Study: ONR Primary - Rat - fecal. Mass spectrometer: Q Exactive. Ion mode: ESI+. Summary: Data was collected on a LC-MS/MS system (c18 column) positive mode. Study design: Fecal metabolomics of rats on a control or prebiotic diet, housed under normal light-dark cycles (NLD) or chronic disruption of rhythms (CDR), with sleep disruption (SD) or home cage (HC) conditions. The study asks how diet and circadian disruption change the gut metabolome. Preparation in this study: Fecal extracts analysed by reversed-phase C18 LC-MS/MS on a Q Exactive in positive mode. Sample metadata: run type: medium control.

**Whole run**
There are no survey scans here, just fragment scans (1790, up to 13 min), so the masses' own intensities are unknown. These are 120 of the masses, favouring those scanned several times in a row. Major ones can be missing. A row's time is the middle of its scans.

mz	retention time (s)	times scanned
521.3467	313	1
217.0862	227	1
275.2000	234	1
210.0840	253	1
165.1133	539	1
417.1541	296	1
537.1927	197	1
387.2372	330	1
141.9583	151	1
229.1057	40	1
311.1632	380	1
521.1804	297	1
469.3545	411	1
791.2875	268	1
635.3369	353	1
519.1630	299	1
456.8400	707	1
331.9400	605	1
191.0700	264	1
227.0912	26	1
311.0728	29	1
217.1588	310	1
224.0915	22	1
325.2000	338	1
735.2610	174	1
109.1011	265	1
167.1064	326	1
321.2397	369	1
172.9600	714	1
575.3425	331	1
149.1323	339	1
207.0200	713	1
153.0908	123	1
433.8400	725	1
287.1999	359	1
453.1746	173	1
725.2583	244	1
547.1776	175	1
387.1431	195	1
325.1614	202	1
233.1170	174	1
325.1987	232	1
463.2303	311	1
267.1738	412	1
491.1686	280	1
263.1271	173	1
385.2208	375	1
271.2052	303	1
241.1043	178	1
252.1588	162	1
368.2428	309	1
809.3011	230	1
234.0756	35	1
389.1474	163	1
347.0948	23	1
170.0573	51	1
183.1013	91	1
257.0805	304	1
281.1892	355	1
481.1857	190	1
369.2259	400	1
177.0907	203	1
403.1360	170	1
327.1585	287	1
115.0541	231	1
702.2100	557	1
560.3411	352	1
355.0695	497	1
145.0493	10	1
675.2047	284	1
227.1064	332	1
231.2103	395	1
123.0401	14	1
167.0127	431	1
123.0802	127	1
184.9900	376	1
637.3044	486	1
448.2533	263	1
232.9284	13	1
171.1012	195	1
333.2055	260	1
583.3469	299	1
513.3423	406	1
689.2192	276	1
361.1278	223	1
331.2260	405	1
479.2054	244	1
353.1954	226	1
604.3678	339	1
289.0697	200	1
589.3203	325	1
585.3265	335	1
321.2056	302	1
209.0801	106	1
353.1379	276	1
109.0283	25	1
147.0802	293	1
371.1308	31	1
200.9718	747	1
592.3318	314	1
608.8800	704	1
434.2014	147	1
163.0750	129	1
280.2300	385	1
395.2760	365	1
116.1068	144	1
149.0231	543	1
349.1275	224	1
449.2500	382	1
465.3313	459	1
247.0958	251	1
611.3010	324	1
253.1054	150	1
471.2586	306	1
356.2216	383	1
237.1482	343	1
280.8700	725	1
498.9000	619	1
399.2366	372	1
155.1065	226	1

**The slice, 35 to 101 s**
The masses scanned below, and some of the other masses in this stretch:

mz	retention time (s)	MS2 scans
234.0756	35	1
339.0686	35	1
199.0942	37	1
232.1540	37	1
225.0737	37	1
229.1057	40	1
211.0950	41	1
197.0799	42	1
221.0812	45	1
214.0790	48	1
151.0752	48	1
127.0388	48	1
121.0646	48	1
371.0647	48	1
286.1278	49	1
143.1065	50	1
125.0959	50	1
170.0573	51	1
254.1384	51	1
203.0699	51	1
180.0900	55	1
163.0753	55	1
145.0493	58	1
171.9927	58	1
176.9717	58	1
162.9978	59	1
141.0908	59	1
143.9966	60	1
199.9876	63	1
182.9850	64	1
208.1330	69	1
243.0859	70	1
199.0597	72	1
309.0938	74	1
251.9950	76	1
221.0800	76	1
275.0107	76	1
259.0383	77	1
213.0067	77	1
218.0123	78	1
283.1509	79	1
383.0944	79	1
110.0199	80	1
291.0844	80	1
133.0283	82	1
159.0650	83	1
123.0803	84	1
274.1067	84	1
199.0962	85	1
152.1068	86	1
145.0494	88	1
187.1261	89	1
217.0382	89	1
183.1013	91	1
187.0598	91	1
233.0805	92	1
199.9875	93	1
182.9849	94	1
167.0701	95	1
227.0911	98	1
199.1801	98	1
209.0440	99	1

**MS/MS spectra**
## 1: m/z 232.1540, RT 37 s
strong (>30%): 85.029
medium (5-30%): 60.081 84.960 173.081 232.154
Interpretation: acylcarnitine; CAR 4:0; C11H21NO4; [M+H]+.

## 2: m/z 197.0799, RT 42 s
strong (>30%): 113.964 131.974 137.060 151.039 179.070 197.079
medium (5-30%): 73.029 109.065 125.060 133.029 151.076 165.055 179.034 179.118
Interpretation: Losses from the precursor: H2O to 179.070, CH4O to 165.055, C2H6O to 151.039, C2H4O2 to 137.060. C10H13O4+; most likely C10H12O4 as [M+H]+. No structure assigned.

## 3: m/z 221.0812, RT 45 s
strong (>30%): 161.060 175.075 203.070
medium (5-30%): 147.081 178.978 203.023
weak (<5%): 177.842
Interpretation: Losses from the precursor: H2O to 203.070, CH2O2 to 175.075, C2H4O2 to 161.060. Fragment formulas: 203.070 C12H11O3+, 175.075 C11H11O2+, 161.060 C10H9O2+, 147.081 C10H11O+. C12H13O4+; most likely C12H12O4 as [M+H]+. No structure assigned.
Possible structures for C12H12O4 [M+H]+ (probability):
- 0.07 2-(6-methoxy-3-oxo-1,2-dihydroinden-1-yl)acetic acid, COc1ccc2c(c1)C(CC(=O)O)CC2=O
- 0.04 3-acetyl-6-methoxy-3,4-dihydroisochromen-1-one, COc1ccc2c(c1)CC(C(C)=O)OC2=O
- 0.89 none of these

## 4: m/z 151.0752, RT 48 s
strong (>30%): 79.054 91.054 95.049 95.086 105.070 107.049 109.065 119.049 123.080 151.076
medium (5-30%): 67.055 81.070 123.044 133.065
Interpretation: Assigned product ions: 123.080 C8H11O+, 109.065 C7H9O+, 107.049 C7H7O+, 105.070 C8H9+, 91.054 C7H7+, 79.054 C6H7+. The ion is C9H11O2+.

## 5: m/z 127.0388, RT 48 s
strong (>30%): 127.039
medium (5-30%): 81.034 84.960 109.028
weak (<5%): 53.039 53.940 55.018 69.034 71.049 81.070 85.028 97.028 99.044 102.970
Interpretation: The ion is C6H7O3+.

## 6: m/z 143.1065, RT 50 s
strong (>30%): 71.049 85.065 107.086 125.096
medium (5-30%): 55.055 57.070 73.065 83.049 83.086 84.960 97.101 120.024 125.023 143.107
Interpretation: C8H15O2+; most likely C8H14O2 as [M+H]+. No structure assigned.

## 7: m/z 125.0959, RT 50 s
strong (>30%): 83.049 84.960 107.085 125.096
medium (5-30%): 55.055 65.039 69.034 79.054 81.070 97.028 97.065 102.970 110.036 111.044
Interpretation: Comes out with scan 6, and together they fit one molecule, C8H14O2, as [M+H]+ there and [M+H-H2O]+ here. That would make the ion C8H13O+.

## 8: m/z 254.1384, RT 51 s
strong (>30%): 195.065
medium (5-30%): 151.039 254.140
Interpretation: C13H20NO4+; most likely C13H20NO4 as [M]+. No structure assigned. Class: Benzene and substituted derivatives.
Possible structures for C13H20NO4 [M]+ (probability):
- 0.19 2-(4-hydroxy-3-methoxybenzoyl)oxyethyl-trimethylazanium, COc1cc(C(=O)OCC[N+](C)(C)C)ccc1O (in silico)
- 0.81 none of these

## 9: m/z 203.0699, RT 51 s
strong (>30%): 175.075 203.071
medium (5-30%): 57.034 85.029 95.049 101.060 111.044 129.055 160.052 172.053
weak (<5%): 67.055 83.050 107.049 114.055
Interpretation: Assigned product ions: 175.075 C11H11O2+, 111.044 C6H7O2+, 95.049 C6H7O+, 85.029 C4H5O2+, 67.055 C5H7+, 57.034 C3H5O+. The ion is C12H11O3+.

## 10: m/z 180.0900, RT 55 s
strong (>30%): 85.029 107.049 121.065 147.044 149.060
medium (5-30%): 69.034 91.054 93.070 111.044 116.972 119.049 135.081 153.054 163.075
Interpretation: By mass alone: 135.081 C9H11O+, 121.065 C8H9O+, 111.044 C6H7O2+, 107.049 C7H7O+. No confident formula. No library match.

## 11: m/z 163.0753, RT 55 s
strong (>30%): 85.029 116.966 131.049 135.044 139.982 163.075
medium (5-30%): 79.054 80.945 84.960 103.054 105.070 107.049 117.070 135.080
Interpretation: Losses from the precursor: C2H4 to 135.044, CH4O to 131.049, C2H4O2 to 103.054, C6H6 to 85.029. Assigned product ions: 135.044 C8H7O2+, 131.049 C9H7O+, 107.049 C7H7O+, 85.029 C4H5O2+. The ion is C10H11O2+.
Possible structures for C10H12O3 [M+H-H2O]+ (probability):
- 0.12 Coniferyl alcohol, COc1cc(C=CCO)ccc1O
- 0.88 none of these

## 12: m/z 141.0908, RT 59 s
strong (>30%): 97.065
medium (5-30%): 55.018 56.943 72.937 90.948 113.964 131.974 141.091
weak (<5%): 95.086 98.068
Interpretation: Fragment formulas: 97.065 C6H9O+, 95.086 C7H11+, 55.018 C3H3O+. The ion is C8H13O2+.
Possible structures for C8H12O2 [M+H]+ (probability):
- 0.23 ethenyl hex-2-enoate, C=COC(=O)C=CCCC
- 0.07 6-ethenoxyhex-1-en-3-one, C=COCCCC(=O)C=C
- 0.05 CCCC=CC(=O)CC=O (in silico)
- 0.04 5-oxooct-6-enal, CC=CC(=O)CCCC=O
- 0.04 ethenyl 4-methylpent-2-enoate, C=COC(=O)C=CC(C)C
- 0.57 none of these

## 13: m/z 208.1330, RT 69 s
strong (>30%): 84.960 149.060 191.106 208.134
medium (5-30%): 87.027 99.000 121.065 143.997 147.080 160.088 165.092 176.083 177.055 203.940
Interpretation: Losses from the precursor: NH3 to 191.106, C3H9N to 149.060. The ion is C12H18NO2+.

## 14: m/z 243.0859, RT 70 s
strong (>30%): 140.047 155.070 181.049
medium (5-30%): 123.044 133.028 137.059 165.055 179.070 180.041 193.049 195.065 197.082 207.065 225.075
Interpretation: Fragment formulas: 207.065 C11H11O4+, 193.049 C10H9O4+, 181.049 C9H9O4+, 165.055 C9H9O3+, 155.070 C8H11O3+, 137.059 C8H9O2+. C11H15O6+; most likely C11H14O6 as [M+H]+. No structure assigned. Class: Organooxygen compounds.
Possible structures for C11H14O6 [M+H]+ (probability):
- 0.48 2,3-dihydroxy-1-(4-hydroxy-3,5-dimethoxyphenyl)propan-1-one, COc1cc(C(=O)C(O)CO)cc(OC)c1O
- 0.04 methyl 2-hydroxy-2-(4-hydroxy-3,5-dimethoxyphenyl)acetate, COC(=O)C(O)c1cc(OC)c(O)c(OC)c1
- 0.48 none of these

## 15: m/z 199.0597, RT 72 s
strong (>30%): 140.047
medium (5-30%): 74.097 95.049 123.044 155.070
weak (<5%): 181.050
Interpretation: Peaks explained: 181.050 C9H9O4+, 155.070 C8H11O3+, 123.044 C7H7O2+, 95.049 C6H7O+. Level 2: Syringic acid | C9H10O5 | [M+H]+ | COc1cc(C(=O)O)cc(OC)c1O. Compound class: Benzene and substituted derivatives.

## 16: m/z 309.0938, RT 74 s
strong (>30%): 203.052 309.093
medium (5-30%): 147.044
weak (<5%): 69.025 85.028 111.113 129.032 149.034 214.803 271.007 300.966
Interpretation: Fragments: 203.052 C6H12NaO6+, 147.044 C9H7O2+. C13H18NaO7+; most likely C13H18O7 as [M+Na]+. No structure assigned.
Possible structures for C13H18O7 [M+Na]+ (probability):
- 0.47 2-hydroxybenzyl beta-d-glucopyranoside, OCC1OC(OCc2ccccc2O)C(O)C(O)C1O
- 0.53 none of these

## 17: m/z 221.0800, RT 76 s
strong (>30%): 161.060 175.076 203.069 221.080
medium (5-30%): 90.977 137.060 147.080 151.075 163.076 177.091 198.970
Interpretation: The ion is C12H13O4+.

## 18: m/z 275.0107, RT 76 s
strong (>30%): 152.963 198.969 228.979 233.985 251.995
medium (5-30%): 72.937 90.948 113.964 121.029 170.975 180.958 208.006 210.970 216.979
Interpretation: Likely inorganic or metal-containing ion.

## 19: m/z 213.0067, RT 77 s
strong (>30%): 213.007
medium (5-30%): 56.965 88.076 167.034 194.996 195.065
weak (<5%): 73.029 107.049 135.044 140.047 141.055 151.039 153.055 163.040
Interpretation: Losses from the precursor: H2O to 194.996. By mass alone: 73.029 C3H5O2+. No confident formula. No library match.

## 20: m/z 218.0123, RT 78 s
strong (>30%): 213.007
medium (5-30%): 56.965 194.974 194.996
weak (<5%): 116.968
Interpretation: Likely metal adduct ion.

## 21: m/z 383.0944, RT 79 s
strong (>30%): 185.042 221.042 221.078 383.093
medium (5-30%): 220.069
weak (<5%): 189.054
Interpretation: Assigned product ions: 221.042 C9H10NaO5+, 185.042 C6H10NaO5+. C15H20NaO10+; most likely C15H20O10 as [M+Na]+. No structure assigned.
Possible structures for C15H20O10 [M+Na]+ (probability):
- 0.11 Benzoic acid + 1O, 2MeO, O-Hex, COc1cc(C(=O)OC2OC(CO)C(O)C(O)C2O)cc(OC)c1O
- 0.09 Glucosyringic acid, COc1cc(C(=O)O)cc(OC)c1OC1OC(CO)C(O)C(O)C1O
- 0.03 COc1cc(C(=O)OC2OC(CO)C(O)C(O)C2O)cc(O)c1OC
- 0.77 none of these

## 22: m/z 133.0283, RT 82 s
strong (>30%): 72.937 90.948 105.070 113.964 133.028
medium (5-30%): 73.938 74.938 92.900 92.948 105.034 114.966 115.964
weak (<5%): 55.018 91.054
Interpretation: Likely inorganic or metal-containing ion.

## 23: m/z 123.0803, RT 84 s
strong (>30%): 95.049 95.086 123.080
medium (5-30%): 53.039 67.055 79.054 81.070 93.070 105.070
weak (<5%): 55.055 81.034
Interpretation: Assigned ions: 95.086 C7H11+, 95.049 C6H7O+. The ion is C8H11O+.

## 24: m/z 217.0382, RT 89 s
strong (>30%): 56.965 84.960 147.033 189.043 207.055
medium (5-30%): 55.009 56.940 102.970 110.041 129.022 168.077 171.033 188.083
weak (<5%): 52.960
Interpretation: Losses from the precursor: CO to 189.043, CH2O2 to 171.033. No confident formula. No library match.

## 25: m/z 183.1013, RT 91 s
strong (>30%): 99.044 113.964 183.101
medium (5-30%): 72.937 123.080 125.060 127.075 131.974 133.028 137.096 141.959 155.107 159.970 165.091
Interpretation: Losses from the precursor: H2O to 165.091, CO to 155.107, CH2O2 to 137.096, C2H4O2 to 123.080. Peaks explained: 165.091 C10H13O2+, 125.060 C7H9O2+, 123.080 C8H11O+, 99.044 C5H7O2+. C10H15O3+; most likely C10H14O3 as [M+H]+. No structure assigned.

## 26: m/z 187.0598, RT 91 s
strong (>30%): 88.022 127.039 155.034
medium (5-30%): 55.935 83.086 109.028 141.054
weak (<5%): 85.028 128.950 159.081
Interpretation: C8H11O5+; most likely C8H10O5 as [M+H]+. No structure assigned.
Possible structures for C8H10O5 [M+H]+ (probability):
- 0.07 dimethyl (2Z,4E)-2-hydroxyhexa-2,4-dienedioate, COC(=O)C=CC=C(O)C(=O)OC
- 0.03 4R-Talactone B, COC(=O)CC1=C(O)C(=O)OC1C
- 0.90 none of these

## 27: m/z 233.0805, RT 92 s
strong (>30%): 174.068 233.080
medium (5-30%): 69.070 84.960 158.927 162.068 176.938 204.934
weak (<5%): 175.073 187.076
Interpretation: Peaks explained: 187.076 C12H11O2+, 69.070 C5H9+. The ion is C13H13O4+. Class: Naphthalenes.

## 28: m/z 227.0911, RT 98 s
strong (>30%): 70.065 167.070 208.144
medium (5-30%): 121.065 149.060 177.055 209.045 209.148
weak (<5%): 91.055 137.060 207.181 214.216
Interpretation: Losses from the precursor: C2H4O2 to 167.070. By mass alone: 167.070 C9H11O3+, 121.065 C8H9O+, 70.065 C4H8N+. Commonly read as 70.065 (proline immonium), though other structures fit. No confident formula. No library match.

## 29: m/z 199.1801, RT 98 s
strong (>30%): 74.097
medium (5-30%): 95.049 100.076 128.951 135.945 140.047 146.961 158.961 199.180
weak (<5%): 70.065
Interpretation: C11H23N2O+; most likely C11H22N2O as [M+H]+. No structure assigned. Class: Organic carbonic acids and derivatives.
Possible structures for C11H22N2O [M+H]+ (probability):
- 0.18 3-cyclohexyl-1,1-diethylurea, CCN(CC)C(=O)NC1CCCCC1
- 0.82 none of these

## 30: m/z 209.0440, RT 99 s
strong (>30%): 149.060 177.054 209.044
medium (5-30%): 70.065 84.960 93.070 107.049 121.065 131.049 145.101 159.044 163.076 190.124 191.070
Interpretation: By mass alone: 121.065 C8H9O+, 107.049 C7H7O+. No confident formula. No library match.

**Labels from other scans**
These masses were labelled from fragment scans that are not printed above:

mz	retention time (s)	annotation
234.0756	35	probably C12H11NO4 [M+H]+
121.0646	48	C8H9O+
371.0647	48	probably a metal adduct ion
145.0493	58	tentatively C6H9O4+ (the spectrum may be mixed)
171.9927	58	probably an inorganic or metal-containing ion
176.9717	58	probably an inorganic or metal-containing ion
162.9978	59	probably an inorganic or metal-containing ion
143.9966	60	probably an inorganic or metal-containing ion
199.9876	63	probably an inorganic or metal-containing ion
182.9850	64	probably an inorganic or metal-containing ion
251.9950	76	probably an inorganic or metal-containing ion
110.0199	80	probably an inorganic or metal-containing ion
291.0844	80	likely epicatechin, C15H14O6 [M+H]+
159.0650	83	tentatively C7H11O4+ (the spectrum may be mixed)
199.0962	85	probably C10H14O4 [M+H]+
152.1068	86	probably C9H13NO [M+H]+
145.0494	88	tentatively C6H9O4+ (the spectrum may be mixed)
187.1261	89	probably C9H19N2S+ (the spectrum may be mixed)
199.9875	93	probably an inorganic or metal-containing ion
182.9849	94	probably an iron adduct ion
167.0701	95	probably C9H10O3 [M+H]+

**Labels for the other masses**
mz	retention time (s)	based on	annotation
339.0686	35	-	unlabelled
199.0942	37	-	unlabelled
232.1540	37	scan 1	CAR 4:0, C11H21NO4 [M+H]+
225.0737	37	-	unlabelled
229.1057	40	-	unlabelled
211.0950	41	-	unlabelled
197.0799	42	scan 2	probably C10H12O4 [M+H]+
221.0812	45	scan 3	probably C12H12O4 [M+H]+
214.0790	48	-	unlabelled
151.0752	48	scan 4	C9H11O2+
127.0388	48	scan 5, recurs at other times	C6H7O3+ (perhaps background, or a peak's tail)
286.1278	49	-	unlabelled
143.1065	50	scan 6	probably C8H14O2 [M+H]+
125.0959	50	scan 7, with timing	probably [M+H-H2O]+ of the molecule that gives 143.1065 (C8H14O2)
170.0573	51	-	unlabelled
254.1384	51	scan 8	probably C13H20NO4 [M]+
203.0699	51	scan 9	C12H11O3+
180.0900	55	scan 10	unlabelled
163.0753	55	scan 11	C10H11O2+
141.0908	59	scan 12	C8H13O2+
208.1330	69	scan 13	C12H18NO2+
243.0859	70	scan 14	probably C11H14O6 [M+H]+
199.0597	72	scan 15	putatively Syringic acid, C9H10O5 [M+H]+
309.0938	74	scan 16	probably C13H18O7 [M+Na]+
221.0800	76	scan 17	C12H13O4+
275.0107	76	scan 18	probably an inorganic or metal-containing ion
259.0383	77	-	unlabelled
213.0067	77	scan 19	unlabelled
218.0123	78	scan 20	probably a metal adduct ion
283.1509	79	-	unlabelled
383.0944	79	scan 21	probably C15H20O10 [M+Na]+
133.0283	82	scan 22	probably an inorganic or metal-containing ion
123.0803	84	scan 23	C8H11O+
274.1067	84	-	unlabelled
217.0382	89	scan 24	unlabelled
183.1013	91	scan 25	probably C10H14O3 [M+H]+
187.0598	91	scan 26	probably C8H10O5 [M+H]+
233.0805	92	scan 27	C13H13O4+
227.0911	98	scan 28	unlabelled
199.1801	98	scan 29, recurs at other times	probably C11H22N2O [M+H]+ (perhaps background, or a peak's tail)
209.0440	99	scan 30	unlabelled

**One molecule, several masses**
- At 50 s, 2 masses probably come from one molecule, C8H14O2: 143.1065 [M+H]+ and 125.0959 [M+H-H2O]+.